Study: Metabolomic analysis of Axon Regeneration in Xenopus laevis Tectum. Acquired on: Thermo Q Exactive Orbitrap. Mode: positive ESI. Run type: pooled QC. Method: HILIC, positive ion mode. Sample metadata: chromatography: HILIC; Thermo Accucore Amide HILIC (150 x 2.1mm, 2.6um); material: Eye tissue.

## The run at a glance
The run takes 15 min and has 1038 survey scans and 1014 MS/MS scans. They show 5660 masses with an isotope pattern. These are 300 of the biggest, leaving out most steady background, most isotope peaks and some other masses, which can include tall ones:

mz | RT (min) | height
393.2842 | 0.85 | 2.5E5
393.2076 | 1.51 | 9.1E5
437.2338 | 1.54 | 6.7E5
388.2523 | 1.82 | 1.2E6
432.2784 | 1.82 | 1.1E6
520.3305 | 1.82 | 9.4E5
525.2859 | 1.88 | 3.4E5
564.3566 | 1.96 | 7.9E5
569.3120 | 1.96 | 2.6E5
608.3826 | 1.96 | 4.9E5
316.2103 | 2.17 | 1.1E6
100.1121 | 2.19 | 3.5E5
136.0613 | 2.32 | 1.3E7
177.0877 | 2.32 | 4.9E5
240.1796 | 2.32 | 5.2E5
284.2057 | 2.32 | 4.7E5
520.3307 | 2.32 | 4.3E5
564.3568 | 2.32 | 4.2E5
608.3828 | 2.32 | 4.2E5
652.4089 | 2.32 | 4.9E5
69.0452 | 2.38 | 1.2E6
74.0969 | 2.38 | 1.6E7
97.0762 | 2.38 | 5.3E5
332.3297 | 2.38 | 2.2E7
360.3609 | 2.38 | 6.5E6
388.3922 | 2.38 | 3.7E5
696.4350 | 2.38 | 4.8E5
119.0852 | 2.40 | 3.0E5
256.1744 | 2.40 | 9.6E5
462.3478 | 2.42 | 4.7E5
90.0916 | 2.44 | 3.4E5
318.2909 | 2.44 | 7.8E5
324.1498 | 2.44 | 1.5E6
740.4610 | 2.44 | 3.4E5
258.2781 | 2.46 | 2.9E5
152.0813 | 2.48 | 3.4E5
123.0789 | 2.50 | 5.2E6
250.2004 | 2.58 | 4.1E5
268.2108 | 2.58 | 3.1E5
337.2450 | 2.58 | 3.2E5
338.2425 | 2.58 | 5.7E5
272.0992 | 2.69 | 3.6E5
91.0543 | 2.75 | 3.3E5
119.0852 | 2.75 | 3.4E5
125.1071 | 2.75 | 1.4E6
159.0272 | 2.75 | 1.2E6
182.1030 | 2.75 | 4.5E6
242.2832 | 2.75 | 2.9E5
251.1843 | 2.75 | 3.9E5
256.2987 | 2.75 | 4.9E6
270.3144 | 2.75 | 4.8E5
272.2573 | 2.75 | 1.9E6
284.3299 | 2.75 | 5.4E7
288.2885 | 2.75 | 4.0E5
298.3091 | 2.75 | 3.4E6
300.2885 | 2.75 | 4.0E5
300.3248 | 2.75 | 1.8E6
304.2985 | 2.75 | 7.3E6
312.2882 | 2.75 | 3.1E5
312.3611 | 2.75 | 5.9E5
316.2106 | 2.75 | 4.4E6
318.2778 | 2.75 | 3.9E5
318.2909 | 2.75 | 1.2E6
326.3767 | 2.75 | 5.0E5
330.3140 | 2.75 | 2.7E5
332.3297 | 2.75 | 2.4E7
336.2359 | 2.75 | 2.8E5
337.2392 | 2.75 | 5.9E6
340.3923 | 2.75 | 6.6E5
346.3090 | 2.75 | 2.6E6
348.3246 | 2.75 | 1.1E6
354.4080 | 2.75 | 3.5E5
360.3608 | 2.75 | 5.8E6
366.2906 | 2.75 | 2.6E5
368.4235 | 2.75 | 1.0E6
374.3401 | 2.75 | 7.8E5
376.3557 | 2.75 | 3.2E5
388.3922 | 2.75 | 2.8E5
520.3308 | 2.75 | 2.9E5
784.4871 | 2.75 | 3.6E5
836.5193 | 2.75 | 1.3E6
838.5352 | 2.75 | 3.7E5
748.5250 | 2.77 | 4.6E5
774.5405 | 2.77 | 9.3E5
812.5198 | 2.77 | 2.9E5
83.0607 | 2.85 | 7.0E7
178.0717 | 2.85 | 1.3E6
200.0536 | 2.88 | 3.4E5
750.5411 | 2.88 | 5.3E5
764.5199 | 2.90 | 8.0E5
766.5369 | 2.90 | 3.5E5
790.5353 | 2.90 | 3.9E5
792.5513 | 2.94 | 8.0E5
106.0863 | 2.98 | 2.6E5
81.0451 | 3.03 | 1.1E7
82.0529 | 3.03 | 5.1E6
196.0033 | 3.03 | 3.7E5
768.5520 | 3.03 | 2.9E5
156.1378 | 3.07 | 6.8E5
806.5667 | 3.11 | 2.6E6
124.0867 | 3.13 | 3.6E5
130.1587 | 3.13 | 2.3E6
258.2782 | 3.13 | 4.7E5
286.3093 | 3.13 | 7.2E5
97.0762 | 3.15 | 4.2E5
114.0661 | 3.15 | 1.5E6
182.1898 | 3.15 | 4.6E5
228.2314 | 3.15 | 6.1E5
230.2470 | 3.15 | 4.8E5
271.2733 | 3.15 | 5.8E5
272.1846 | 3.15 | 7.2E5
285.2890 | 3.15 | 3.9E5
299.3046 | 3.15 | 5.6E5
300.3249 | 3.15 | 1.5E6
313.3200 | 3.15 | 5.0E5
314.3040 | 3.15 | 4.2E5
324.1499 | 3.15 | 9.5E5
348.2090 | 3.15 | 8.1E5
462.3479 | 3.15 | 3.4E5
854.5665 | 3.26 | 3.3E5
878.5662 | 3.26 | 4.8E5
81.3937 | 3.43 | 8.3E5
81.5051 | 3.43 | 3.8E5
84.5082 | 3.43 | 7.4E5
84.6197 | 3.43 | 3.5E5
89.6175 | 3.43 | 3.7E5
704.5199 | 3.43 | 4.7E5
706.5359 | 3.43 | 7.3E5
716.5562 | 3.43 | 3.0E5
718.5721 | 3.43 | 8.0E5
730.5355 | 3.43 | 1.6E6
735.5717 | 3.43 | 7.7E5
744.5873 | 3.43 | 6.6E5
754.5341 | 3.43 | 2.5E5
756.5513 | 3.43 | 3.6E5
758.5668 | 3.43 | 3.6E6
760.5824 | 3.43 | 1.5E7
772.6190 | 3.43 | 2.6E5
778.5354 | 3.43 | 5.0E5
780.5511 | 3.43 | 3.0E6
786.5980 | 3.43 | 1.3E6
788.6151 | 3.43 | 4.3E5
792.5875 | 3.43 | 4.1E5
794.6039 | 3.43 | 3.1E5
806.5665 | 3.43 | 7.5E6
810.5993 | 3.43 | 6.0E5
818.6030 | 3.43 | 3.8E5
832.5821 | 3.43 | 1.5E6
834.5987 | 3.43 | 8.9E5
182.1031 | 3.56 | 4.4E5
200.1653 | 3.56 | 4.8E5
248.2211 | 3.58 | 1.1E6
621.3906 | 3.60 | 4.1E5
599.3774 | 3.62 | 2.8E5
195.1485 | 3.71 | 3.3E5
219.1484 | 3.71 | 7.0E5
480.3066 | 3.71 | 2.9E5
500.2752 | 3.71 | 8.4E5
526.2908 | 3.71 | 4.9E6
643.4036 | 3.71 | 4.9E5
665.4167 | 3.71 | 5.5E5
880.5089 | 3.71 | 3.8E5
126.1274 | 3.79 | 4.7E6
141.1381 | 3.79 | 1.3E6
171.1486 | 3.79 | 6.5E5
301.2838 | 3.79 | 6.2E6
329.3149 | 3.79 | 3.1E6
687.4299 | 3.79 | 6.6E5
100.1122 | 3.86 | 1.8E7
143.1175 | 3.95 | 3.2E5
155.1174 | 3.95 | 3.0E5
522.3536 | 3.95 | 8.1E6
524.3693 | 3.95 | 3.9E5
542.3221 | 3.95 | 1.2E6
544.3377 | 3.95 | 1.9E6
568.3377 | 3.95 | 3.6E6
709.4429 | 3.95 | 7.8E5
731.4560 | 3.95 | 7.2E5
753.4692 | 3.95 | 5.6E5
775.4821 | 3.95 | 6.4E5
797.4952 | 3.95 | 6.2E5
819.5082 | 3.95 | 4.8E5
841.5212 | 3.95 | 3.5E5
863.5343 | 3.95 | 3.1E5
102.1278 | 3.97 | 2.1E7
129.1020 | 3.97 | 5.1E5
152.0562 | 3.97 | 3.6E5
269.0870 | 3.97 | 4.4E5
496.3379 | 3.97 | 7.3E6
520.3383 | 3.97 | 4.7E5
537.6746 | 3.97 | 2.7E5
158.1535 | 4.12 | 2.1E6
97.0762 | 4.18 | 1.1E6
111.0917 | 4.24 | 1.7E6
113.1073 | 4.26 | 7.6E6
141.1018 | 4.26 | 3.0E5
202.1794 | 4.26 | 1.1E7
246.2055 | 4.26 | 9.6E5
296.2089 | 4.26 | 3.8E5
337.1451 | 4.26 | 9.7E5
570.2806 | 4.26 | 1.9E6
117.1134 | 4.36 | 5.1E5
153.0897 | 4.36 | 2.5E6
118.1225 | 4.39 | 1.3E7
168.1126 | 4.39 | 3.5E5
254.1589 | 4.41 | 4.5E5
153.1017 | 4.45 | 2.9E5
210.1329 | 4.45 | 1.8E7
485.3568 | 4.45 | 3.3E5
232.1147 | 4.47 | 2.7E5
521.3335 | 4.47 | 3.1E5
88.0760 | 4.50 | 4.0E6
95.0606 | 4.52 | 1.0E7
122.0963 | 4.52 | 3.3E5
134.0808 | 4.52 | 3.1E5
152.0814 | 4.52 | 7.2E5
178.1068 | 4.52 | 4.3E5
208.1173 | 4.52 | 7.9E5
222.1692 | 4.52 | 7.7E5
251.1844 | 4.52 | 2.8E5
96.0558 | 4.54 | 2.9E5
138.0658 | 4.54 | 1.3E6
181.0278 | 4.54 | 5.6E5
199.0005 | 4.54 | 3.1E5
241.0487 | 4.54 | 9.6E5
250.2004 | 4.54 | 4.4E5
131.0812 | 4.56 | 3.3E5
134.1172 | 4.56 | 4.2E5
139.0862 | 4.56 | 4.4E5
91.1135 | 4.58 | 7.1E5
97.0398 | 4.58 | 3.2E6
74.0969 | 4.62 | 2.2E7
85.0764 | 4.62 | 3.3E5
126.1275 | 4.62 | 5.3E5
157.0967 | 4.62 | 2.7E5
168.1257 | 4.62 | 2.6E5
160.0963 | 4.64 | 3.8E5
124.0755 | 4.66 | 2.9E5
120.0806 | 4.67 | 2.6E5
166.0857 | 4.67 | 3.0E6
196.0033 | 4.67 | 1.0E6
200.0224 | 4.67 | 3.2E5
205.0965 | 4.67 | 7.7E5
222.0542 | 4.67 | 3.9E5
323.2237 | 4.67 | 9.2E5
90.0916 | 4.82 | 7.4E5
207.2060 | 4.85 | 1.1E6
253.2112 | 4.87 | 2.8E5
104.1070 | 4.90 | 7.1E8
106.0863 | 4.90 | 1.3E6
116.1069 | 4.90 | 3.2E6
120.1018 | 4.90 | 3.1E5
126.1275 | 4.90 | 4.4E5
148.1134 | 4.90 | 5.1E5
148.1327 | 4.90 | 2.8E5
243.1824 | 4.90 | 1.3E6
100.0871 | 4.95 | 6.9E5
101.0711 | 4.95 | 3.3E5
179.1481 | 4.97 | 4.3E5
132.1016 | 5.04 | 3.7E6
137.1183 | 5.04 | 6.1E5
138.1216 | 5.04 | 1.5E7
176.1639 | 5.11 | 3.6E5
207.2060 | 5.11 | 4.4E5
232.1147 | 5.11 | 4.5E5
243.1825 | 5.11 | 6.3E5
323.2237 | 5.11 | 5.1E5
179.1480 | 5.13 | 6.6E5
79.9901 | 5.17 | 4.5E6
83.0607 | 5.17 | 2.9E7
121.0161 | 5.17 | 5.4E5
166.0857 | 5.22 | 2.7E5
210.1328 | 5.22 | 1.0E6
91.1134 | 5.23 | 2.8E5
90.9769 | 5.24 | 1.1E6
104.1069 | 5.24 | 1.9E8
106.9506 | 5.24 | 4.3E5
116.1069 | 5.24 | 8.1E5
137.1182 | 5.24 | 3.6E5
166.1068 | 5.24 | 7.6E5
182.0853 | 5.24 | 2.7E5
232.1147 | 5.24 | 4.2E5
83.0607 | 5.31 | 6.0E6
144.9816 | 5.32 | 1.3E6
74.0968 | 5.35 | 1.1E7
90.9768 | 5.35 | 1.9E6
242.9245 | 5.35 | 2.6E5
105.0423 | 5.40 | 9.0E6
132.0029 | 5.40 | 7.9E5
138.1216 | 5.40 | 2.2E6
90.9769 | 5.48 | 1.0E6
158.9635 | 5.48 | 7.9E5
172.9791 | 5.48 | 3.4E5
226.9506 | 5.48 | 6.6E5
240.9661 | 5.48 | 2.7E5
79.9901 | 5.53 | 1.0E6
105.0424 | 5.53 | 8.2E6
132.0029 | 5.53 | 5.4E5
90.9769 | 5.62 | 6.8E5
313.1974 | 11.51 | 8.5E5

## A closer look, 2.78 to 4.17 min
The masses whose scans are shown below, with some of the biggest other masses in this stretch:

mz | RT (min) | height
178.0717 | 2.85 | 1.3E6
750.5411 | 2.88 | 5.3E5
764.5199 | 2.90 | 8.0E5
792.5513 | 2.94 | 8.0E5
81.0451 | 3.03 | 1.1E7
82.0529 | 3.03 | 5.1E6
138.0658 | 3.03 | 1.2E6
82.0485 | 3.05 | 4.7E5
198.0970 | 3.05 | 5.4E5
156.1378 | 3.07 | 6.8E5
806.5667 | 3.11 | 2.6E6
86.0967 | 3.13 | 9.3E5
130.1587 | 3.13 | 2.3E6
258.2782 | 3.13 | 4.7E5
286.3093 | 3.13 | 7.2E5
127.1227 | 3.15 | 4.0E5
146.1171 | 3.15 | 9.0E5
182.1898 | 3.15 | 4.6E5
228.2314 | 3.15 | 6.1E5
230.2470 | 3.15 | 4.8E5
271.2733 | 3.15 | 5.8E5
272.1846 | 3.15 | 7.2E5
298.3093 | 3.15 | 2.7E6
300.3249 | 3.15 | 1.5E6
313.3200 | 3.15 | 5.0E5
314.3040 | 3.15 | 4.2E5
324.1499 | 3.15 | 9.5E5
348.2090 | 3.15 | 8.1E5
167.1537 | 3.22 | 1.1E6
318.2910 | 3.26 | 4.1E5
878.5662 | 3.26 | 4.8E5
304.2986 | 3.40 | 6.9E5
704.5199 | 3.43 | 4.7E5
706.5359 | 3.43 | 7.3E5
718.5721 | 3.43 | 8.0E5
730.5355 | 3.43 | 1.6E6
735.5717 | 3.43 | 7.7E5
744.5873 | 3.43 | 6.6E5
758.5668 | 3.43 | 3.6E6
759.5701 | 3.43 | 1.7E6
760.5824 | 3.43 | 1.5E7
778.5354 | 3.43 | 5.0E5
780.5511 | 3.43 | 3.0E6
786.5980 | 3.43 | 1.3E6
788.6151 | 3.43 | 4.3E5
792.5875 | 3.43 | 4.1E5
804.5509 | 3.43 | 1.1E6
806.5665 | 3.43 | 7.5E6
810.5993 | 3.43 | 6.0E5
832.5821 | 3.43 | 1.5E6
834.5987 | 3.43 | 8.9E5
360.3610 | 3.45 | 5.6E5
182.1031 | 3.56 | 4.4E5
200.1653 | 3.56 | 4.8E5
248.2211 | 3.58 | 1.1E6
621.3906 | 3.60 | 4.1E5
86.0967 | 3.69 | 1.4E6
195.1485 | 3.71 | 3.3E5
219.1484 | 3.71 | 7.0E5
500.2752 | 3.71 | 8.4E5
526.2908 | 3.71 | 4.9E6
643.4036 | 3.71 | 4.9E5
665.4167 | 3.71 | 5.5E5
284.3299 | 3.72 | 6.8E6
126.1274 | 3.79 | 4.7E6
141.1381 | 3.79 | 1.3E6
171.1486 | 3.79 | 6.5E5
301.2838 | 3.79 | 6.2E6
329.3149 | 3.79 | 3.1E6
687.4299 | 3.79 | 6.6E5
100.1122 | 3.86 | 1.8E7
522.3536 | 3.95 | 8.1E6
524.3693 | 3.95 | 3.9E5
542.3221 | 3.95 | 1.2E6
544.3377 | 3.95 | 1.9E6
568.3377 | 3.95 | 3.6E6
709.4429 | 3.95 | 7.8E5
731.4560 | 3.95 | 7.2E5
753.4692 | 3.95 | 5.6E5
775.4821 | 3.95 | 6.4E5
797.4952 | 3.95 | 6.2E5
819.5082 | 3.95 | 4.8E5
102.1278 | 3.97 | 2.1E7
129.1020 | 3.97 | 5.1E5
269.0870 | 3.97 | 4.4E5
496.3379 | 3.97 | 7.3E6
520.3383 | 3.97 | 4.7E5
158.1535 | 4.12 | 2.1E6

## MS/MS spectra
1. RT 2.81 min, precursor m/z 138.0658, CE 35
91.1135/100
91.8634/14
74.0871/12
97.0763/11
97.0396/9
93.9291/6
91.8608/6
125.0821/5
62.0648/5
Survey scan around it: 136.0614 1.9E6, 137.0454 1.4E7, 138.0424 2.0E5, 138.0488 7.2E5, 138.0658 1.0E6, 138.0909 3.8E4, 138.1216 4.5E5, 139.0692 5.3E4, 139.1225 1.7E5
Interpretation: Fragments with one fitting formula: 97.0396 C4H5N2O+. No confident formula. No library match. The spectrum may be mixed.

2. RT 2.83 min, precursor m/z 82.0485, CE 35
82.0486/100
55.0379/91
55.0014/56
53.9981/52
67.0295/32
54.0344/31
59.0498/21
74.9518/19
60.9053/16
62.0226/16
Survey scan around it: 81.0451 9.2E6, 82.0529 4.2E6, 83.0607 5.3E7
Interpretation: Precursor loses HCN to 55.0379. No confident formula. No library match. The spectrum may be mixed.

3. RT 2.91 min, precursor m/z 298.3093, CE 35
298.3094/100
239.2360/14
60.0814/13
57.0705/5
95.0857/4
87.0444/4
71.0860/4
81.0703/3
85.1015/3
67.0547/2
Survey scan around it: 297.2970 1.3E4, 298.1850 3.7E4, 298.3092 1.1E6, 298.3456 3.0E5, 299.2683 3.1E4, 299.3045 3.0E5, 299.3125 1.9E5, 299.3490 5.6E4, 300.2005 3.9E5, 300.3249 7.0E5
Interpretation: C19H40NO+; most likely C19H40NO as [M]+. No structure assigned. (p = 0.76).
Ranked candidates for C19H40NO [M]+:
- CCCCCCCCCCCCC(=O)CCC[N+](C)(C)C (in silico), p=0.15
- trimethyl(5-oxohexadecyl)azanium, CCCCCCCCCCCC(=O)CCCC[N+](C)(C)C, p=0.05
- none of these, p=0.80
Fragment ions:
- m/z 57.0705 C4H9+
- m/z 60.0814 C3H10N+
- m/z 67.0547 C5H7+
- m/z 71.0860 C5H11+
- m/z 81.0703 C6H9+
- m/z 85.1015 C6H13+
- m/z 95.0857 C7H11+
- m/z 239.2360 C16H31O+
- m/z 298.3094 C19H40NO+ (precursor)

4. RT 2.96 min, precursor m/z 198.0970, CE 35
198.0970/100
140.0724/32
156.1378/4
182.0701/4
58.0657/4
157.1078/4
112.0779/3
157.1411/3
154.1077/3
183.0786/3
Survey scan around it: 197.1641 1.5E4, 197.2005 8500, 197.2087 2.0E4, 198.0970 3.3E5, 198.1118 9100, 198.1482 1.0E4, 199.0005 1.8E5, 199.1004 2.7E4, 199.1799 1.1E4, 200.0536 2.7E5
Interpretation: No confident formula. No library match.

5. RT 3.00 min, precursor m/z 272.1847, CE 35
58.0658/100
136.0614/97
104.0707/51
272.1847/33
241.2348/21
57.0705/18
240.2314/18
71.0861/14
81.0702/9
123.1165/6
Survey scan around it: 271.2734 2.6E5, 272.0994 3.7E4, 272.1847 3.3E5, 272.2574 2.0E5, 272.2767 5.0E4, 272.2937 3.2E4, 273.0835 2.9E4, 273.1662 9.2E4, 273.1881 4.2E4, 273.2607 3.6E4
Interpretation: Best ion formula, uncertain: C14H26NO4+. (p = 0.80).
Fragment ions:
- m/z 57.0705 C4H9+
- m/z 58.0658 C3H8N+
- m/z 71.0861 C5H11+
- m/z 81.0702 C6H9+
- m/z 104.0707 C4H10NO2+
- m/z 123.1165 C9H15+
- m/z 272.1847 C14H26NO4+ (precursor)

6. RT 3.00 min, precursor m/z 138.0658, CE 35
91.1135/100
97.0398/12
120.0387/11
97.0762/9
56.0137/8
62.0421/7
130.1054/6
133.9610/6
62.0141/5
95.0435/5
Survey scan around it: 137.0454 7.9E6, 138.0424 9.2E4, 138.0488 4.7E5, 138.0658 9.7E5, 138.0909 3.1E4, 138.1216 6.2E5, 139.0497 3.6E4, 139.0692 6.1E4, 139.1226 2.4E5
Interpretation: Best ion formula, uncertain: C6H8N3O+. This spectrum alone may not be enough to confirm it. The spectrum may be mixed.

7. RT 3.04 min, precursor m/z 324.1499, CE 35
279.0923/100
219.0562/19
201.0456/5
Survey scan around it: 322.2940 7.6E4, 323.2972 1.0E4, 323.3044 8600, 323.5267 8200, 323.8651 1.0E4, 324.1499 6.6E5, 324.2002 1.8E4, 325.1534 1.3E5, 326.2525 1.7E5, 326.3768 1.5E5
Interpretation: Best ion formula, uncertain: C20H23NOP+. (p = 0.59).
Fragment ions:
- m/z 201.0456 C12H10OP+
- m/z 279.0923 C18H16OP+

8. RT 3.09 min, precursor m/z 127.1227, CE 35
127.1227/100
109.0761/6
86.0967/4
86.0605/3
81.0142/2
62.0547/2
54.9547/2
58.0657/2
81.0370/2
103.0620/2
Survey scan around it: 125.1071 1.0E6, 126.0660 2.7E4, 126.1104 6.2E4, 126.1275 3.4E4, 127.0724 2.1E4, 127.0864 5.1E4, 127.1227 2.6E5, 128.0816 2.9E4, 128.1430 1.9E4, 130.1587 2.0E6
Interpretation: Best ion formula, uncertain: C7H15N2+. This spectrum alone may not be enough to confirm it.

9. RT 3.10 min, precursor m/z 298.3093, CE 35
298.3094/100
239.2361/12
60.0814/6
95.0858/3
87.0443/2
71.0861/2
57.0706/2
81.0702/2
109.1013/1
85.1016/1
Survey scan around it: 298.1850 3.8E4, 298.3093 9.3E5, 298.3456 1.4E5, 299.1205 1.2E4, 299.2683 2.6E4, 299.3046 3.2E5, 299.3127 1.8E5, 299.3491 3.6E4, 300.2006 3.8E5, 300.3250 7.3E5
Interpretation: C19H40NO+; most likely C19H40NO as [M]+. No structure assigned. (p = 0.76).
Ranked candidates for C19H40NO [M]+:
- CCCCCCCCCCCCC(=O)CCC[N+](C)(C)C (in silico), p=0.15
- trimethyl(5-oxohexadecyl)azanium, CCCCCCCCCCCC(=O)CCCC[N+](C)(C)C, p=0.05
- none of these, p=0.80
Fragment ions:
- m/z 57.0706 C4H9+
- m/z 60.0814 C3H10N+
- m/z 71.0861 C5H11+
- m/z 81.0702 C6H9+
- m/z 85.1016 C6H13+
- m/z 95.0858 C7H11+
- m/z 109.1013 C8H13+
- m/z 239.2361 C16H31O+
- m/z 298.3094 C19H40NO+ (precursor)

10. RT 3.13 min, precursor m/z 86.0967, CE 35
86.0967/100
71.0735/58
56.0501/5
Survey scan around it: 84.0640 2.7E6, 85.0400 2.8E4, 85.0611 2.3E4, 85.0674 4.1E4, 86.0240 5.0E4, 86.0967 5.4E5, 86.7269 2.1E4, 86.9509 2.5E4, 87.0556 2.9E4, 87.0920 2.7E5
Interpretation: Best ion formula, uncertain: C5H12N+. (p = 0.84).
Ranked candidates:
- n,n,n-trimethylethenaminium, C=C[N+](C)(C)C as [M]+, p=0.17
- diethyl(methanidylidene)azanium, [CH-]=[N+](CC)CC as [M+H]+, p=0.07
- N-ethenyl-N-methylethanamine, C=CN(C)CC as [M+H]+, p=0.03
- none of these, p=0.73
Fragment ions:
- m/z 56.0501 C3H6N+
- m/z 86.0967 C5H12N+ (precursor)

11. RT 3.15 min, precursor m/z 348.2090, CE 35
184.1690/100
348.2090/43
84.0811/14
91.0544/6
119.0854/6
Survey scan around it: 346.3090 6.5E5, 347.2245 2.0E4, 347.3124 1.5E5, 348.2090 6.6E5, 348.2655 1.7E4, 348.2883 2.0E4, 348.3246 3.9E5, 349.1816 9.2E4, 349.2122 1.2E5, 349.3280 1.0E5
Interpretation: Candidate ion formulas, none certain: C19H30N3OS+ 0.82. Top candidate: [M+H]+ of C19H29N3OS. Under C19H30N3OS+: assigned product ions: 184.1690 C11H22NO+, 119.0854 C9H11+, 91.0544 C7H7+, 84.0811 C5H10N+. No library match.

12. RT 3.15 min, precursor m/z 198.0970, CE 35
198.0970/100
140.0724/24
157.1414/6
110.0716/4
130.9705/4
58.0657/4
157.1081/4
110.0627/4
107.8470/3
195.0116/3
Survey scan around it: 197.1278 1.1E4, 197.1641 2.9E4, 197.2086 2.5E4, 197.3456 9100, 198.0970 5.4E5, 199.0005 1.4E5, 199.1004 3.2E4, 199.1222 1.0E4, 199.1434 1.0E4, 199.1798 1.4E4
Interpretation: Fragments with one fitting formula: 110.0716 C5H8N3+. Commonly read as 110.0716 (histidine immonium), though other structures fit. No confident formula. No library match.

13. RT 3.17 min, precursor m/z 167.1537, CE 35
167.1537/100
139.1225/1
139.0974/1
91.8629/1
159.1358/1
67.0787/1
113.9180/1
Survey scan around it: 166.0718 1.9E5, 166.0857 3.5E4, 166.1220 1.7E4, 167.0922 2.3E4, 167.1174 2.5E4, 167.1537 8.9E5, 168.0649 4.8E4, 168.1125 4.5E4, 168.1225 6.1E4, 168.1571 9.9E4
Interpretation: The ion is C10H19N2+. This scan alone may not settle the call.

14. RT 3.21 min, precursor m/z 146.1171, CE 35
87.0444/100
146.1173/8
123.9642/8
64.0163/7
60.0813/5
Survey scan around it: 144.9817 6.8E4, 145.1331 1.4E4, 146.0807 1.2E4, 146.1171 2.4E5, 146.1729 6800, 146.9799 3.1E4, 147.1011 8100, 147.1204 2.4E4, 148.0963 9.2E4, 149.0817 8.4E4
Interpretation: [M]+ of C7H16NO2, probably Acetylcholine, CC(=O)OCC[N+](C)(C)C. This scan alone may not settle the call. (p = 0.74).
Ranked candidates for C7H16NO2 [M]+:
- Acetylcholine, CC(=O)OCC[N+](C)(C)C, p=0.74
- none of these, p=0.26
Fragment ions:
- m/z 60.0813 C3H10N+ protonated trimethylamine
- m/z 87.0444 C4H7O2+ (piece *CCOC(C)=O)
- m/z 146.1173 C7H16NO2+ (precursor)

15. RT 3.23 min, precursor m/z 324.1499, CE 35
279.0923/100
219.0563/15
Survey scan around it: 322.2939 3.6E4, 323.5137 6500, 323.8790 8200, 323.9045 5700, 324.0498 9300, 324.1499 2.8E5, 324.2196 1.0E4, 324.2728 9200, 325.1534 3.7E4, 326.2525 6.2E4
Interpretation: Best ion formula, uncertain: C20H23NOP+. (p = 0.59).
Fragment ions:
- m/z 279.0923 C18H16OP+

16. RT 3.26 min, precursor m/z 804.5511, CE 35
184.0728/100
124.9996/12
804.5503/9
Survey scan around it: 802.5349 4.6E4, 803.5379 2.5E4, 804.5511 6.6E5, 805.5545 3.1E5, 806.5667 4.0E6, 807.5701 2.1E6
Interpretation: [M+H]+ of PC 38:7, C46H78NO8P. (p = 1.00).
Fragment ions:
- m/z 124.9996 C2H6O4P+
- m/z 184.0728 C5H15NO4P+
- m/z 804.5503 C46H79NO8P+ (precursor)

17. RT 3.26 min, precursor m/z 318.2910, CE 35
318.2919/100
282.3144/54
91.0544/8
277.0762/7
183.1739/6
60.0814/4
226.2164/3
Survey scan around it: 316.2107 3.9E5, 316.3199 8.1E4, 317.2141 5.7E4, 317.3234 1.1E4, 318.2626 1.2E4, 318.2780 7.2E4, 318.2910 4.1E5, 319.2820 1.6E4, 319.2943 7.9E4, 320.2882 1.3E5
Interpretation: Precursor loses HCl to 282.3144. Fragments with one fitting formula: 91.0544 C7H7+. No confident formula. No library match.

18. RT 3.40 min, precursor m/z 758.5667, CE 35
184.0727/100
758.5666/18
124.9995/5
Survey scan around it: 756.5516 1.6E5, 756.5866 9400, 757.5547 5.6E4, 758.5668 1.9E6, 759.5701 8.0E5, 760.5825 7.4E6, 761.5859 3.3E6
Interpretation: [M+H]+ of PC 34:2, C42H80NO8P. (p = 0.95).
Fragment ions:
- m/z 124.9995 C2H6O4P+
- m/z 184.0727 C5H15NO4P+
- m/z 758.5666 C42H81NO8P+ (precursor)

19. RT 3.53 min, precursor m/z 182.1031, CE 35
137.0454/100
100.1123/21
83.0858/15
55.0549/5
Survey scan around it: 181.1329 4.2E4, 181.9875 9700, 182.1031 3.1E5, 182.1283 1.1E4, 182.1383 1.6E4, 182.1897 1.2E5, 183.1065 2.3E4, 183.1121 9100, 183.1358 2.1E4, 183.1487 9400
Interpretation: Precursor loses C2H7N to 137.0454. Fragments with one fitting formula: 137.0454 C5H5N4O+. No confident formula. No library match.

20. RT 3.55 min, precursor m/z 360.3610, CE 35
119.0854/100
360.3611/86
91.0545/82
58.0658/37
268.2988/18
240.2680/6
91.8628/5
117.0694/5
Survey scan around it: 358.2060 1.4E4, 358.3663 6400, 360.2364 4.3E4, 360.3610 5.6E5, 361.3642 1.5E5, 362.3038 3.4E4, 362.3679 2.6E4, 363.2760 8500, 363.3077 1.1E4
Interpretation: C25H46N+; most likely C25H46N as [M]+. No structure assigned. (p = 0.96).
Ranked candidates for C25H46N [M]+:
- (4-ethylphenyl)methyl-dimethyl-tetradecylazanium, CCCCCCCCCCCCCC[N+](C)(C)Cc1ccc(CC)cc1, p=0.49
- Cetalkonium, CCCCCCCCCCCCCCCC[N+](C)(C)Cc1ccccc1, p=0.13
- none of these, p=0.38
Fragment ions:
- m/z 58.0658 C3H8N+
- m/z 91.0545 C7H7+
- m/z 117.0694 C9H9+
- m/z 119.0854 C9H11+
- m/z 240.2680 C16H34N+
- m/z 268.2988 C18H38N+
- m/z 360.3611 C25H46N+ (precursor)

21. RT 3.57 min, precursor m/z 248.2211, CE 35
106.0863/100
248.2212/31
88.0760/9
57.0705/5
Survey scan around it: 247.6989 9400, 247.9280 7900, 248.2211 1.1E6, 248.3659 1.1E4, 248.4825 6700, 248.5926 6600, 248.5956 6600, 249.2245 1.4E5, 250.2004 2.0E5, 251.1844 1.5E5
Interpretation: C13H30NO3+; most likely C13H29NO3 as [M+H]+. No structure assigned. (p = 0.82). Class: Organonitrogen compounds.
Fragment ions:
- m/z 57.0705 C4H9+
- m/z 88.0760 C4H10NO+
- m/z 106.0863 C4H12NO2+
- m/z 248.2212 C13H30NO3+ (precursor)

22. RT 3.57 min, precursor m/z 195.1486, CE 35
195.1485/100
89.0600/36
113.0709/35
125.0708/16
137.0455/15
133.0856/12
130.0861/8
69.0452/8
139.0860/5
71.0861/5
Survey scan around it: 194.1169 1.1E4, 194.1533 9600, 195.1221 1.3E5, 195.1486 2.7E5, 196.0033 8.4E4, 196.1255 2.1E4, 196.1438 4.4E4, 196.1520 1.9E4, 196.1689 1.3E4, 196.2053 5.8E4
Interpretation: Precursor loses C4H8 to 139.0860. Fragments with one fitting formula: 125.0708 C6H9N2O+, 113.0709 C5H9N2O+. No confident formula. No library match.

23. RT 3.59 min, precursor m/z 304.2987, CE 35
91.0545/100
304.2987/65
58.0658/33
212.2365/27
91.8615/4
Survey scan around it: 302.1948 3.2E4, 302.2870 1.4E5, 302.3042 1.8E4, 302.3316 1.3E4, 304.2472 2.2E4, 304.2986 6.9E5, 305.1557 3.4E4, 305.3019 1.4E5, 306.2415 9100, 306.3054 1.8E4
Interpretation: [M]+ of C21H38N: Benzododecinium, CCCCCCCCCCCC[N+](C)(C)Cc1ccccc1, or an isomer much like it. (p = 0.97).
Fragment ions:
- m/z 58.0658 C3H8N+
- m/z 91.0545 C7H7+
- m/z 212.2365 C14H30N+
- m/z 304.2987 C21H38N+ (precursor)

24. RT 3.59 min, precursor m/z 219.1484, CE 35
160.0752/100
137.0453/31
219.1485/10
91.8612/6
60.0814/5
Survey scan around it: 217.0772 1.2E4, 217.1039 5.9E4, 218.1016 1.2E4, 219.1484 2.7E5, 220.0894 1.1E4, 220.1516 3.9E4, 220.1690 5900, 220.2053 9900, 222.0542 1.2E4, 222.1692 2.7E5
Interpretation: The ion is C13H19N2O+. (p = 1.00).
Fragment ions:
- m/z 60.0814 C3H10N+
- m/z 160.0752 C10H10NO+
- m/z 219.1485 C13H19N2O+ (precursor)

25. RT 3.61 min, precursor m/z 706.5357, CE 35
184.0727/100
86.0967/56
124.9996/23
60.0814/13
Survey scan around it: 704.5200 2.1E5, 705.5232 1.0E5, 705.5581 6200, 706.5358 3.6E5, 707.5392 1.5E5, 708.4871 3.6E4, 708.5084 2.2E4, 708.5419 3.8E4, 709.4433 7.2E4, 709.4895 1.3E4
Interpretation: Fragments are those of a phosphatidylcholine. Mass fits PC 30:0, C38H76NO8P, as [M+H]+.
Fragment ions:
- m/z 60.0814 C3H10N+
- m/z 86.0967 C5H12N+
- m/z 124.9996 C2H6O4P+
- m/z 184.0727 C5H15NO4P+

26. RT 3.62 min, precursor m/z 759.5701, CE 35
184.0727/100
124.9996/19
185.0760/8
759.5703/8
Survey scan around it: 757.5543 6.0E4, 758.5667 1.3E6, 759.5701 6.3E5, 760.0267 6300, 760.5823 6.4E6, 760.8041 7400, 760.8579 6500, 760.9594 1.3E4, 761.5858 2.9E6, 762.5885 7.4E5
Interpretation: Likely the lipid PC 34:2 (C42H80NO8P, [M+H]+). The selected precursor is its M+1 isotope peak. (p = 0.89)

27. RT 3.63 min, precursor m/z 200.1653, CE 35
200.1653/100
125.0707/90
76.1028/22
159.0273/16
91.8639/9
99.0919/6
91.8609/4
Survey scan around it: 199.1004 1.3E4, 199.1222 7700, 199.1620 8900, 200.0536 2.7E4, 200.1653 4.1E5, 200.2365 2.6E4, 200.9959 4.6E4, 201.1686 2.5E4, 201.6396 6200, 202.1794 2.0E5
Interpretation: No confident formula. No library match.

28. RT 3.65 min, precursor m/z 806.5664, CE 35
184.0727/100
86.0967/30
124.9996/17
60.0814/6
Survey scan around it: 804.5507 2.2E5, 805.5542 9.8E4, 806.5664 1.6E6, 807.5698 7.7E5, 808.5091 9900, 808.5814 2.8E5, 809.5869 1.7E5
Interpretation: phosphatidylcholine; PC 38:6; C46H80NO8P; [M+H]+.
Fragment ions:
- m/z 60.0814 C3H10N+
- m/z 86.0967 C5H12N+
- m/z 124.9996 C2H6O4P+
- m/z 184.0727 C5H15NO4P+

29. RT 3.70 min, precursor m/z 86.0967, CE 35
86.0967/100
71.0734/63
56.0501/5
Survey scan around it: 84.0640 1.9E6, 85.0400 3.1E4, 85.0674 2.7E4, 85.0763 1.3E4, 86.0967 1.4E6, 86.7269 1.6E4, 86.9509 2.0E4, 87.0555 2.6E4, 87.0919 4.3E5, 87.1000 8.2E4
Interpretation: Best ion formula, uncertain: C5H12N+. (p = 0.84).
Ranked candidates:
- n,n,n-trimethylethenaminium, C=C[N+](C)(C)C as [M]+, p=0.17
- diethyl(methanidylidene)azanium, [CH-]=[N+](CC)CC as [M+H]+, p=0.07
- N-ethenyl-N-methylethanamine, C=CN(C)CC as [M+H]+, p=0.03
- none of these, p=0.73
Fragment ions:
- m/z 56.0501 C3H6N+
- m/z 86.0967 C5H12N+ (precursor)

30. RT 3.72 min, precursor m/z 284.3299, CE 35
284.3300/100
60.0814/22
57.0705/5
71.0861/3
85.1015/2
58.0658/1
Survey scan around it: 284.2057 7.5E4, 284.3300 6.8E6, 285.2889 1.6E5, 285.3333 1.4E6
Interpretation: C19H42N+; most likely C19H42N as [M]+. No structure assigned. (p = 1.00). Class: Organonitrogen compounds.
Ranked candidates for C19H42N [M]+:
- cetrimonium, CCCCCCCCCCCCCCCC[N+](C)(C)C, p=0.14
- none of these, p=0.86
Fragment ions:
- m/z 57.0705 C4H9+
- m/z 58.0658 C3H8N+
- m/z 60.0814 C3H10N+
- m/z 71.0861 C5H11+
- m/z 85.1015 C6H13+
- m/z 284.3300 C19H42N+ (precursor)

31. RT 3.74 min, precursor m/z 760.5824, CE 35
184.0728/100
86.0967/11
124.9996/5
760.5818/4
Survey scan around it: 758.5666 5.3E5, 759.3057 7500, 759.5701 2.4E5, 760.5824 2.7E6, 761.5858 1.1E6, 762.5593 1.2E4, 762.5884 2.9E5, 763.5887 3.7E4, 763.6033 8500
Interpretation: C42H83NO8P+; most likely C42H82NO8P as [M+H]+. No structure assigned. (p = 0.94).
Fragment ions:
- m/z 86.0967 C5H12N+
- m/z 124.9996 C2H6O4P+
- m/z 184.0728 C5H15NO4P+
- m/z 760.5818 C42H83NO8P+ (precursor)

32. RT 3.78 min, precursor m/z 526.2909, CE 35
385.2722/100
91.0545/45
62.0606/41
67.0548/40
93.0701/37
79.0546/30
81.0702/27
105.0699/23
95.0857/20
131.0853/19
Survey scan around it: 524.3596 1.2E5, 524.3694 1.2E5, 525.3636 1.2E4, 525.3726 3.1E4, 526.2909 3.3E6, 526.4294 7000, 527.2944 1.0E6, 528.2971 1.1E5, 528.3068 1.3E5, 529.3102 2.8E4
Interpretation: Level 3: LPE 22:6 | C27H44NO7P | [M+H]+.
Fragment ions:
- m/z 62.0606 C2H8NO+
- m/z 67.0548 C5H7+
- m/z 79.0546 C6H7+
- m/z 81.0702 C6H9+
- m/z 91.0545 C7H7+
- m/z 93.0701 C7H9+
- m/z 95.0857 C7H11+
- m/z 105.0699 C8H9+
- m/z 131.0853 C10H11+
- m/z 385.2722 C25H37O3+

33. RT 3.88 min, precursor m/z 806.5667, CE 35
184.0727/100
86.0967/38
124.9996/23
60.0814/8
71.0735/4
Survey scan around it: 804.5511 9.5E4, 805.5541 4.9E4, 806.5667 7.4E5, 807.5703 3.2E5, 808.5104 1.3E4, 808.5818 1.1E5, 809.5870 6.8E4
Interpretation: Level 3: PC 38:6 | C46H80NO8P | [M+H]+.
Fragment ions:
- m/z 60.0814 C3H10N+
- m/z 86.0967 C5H12N+
- m/z 124.9996 C2H6O4P+
- m/z 184.0727 C5H15NO4P+

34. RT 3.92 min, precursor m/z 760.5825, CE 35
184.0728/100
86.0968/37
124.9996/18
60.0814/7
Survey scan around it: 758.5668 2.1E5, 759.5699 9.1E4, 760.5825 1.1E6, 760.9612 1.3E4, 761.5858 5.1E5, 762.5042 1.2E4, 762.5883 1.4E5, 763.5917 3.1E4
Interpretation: Lipid: PC 34:1 (C42H82NO8P, [M+H]+).
Fragment ions:
- m/z 60.0814 C3H10N+
- m/z 86.0968 C5H12N+
- m/z 124.9996 C2H6O4P+
- m/z 184.0728 C5H15NO4P+

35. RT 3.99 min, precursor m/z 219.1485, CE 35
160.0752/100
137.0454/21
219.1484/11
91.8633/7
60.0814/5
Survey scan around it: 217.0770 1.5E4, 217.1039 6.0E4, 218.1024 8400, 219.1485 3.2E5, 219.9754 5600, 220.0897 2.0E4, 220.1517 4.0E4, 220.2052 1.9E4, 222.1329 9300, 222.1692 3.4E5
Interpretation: The ion is C13H19N2O+. (p = 1.00).
Fragment ions:
- m/z 60.0814 C3H10N+
- m/z 160.0752 C10H10NO+
- m/z 219.1484 C13H19N2O+ (precursor)

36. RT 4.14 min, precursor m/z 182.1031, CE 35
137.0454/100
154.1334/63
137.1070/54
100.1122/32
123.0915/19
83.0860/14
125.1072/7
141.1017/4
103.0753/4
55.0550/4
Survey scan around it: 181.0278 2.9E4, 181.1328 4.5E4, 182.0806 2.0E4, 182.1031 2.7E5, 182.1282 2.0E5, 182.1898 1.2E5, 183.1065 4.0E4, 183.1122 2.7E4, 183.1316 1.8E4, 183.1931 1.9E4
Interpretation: Precursor loses C2H7N to 137.0454. Fragments with one fitting formula: 137.1070 C8H13N2+, 137.0454 C5H5N4O+, 125.1072 C7H13N2+, 123.0915 C7H11N2+. No confident formula. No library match. The spectrum may be mixed.

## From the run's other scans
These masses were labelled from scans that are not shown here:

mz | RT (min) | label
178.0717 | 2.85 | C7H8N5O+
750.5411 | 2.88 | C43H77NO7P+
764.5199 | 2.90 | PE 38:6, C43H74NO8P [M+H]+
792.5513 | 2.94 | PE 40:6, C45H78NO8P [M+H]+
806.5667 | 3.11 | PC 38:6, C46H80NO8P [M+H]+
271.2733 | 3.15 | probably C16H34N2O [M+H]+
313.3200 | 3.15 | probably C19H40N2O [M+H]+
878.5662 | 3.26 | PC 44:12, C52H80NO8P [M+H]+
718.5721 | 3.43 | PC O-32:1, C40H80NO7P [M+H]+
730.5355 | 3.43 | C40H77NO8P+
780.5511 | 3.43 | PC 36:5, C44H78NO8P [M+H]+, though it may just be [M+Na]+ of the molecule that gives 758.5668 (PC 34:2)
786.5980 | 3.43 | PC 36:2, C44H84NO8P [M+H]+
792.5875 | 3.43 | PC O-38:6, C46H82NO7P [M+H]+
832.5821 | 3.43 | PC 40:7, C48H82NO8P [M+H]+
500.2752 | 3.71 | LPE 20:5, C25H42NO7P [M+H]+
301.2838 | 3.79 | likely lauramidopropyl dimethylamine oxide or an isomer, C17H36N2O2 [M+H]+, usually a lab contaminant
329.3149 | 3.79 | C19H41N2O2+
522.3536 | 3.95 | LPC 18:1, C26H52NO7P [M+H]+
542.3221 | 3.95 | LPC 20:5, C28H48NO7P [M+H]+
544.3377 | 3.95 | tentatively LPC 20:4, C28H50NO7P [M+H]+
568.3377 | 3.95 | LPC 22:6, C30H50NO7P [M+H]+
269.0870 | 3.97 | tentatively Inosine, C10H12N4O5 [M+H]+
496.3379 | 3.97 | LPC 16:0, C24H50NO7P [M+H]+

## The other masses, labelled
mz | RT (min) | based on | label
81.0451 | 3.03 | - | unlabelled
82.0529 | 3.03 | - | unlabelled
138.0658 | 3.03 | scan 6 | tentatively C6H8N3O+ (the spectrum may be mixed)
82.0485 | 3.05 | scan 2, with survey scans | probably an isotope peak of 81.0451
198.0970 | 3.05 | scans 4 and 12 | unlabelled
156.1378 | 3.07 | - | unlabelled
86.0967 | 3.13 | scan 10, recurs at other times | tentatively C5H12N+ (perhaps background, or a peak's tail)
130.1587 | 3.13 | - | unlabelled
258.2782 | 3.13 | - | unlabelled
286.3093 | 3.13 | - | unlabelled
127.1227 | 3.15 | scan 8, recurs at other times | tentatively C7H15N2+ (perhaps background, or a peak's tail)
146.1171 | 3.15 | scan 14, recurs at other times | likely Acetylcholine, C7H16NO2 [M]+ (perhaps background, or a peak's tail)
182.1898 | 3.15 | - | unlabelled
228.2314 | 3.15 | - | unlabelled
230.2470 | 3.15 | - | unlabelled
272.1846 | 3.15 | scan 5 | tentatively C14H26NO4+
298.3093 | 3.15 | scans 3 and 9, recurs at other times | probably C19H40NO [M]+ (perhaps background, or a peak's tail)
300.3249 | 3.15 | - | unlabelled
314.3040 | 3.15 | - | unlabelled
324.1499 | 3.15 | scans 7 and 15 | tentatively C20H23NOP+
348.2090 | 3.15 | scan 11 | unlabelled
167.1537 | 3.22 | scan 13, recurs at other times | probably C10H19N2+ (perhaps background, or a peak's tail)
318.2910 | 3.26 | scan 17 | unlabelled
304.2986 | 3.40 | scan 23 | Benzododecinium or an isomer, C21H38N [M]+, usually a lab contaminant
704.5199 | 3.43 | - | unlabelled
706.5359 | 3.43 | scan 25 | PC 30:0, C38H76NO8P [M+H]+
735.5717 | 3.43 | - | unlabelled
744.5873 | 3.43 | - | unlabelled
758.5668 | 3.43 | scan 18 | PC 34:2, C42H80NO8P [M+H]+
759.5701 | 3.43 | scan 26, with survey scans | probably an isotope peak of 758.5668
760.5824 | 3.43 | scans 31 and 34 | PC 34:1, C42H82NO8P [M+H]+
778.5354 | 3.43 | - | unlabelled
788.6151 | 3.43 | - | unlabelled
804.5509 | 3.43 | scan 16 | PC 38:7, C46H78NO8P [M+H]+
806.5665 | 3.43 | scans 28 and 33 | PC 38:6, C46H80NO8P [M+H]+
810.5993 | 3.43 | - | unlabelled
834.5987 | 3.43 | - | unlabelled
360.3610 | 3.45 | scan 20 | probably C25H46N [M]+
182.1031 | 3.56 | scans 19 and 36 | unlabelled
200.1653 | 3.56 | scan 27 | unlabelled
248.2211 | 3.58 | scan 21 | probably C13H29NO3 [M+H]+
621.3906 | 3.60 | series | likely an ethoxylated polymer, in a series 44.026 Da apart in neutral mass
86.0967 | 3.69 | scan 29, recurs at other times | tentatively C5H12N+ (perhaps background, or a peak's tail)
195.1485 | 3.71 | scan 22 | unlabelled
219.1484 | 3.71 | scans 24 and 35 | C13H19N2O+
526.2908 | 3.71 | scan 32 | LPE 22:6, C27H44NO7P [M+H]+
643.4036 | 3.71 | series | likely an ethoxylated polymer, in a series 44.026 Da apart in neutral mass
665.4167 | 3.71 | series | likely an ethoxylated polymer, in a series 44.026 Da apart in neutral mass
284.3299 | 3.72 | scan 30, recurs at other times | probably C19H42N [M]+ (perhaps background, or a peak's tail)
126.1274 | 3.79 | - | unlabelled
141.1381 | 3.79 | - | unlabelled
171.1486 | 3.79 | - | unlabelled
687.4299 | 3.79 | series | likely an ethoxylated polymer, in a series 44.026 Da apart in neutral mass
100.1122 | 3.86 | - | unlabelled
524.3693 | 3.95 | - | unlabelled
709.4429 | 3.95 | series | likely an ethoxylated polymer, in a series 44.026 Da apart in neutral mass
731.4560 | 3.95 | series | likely an ethoxylated polymer, in a series 44.026 Da apart in neutral mass
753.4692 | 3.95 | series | likely an ethoxylated polymer, in a series 44.026 Da apart in neutral mass
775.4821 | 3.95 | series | likely an ethoxylated polymer, in a series 44.026 Da apart in neutral mass
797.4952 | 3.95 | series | likely an ethoxylated polymer, in a series 44.026 Da apart in neutral mass
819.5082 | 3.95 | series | likely an ethoxylated polymer, in a series 44.026 Da apart in neutral mass
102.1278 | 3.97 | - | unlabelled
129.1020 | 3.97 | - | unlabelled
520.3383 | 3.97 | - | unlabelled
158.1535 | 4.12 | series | likely an ethoxylated polymer, in a series 44.026 Da apart in neutral mass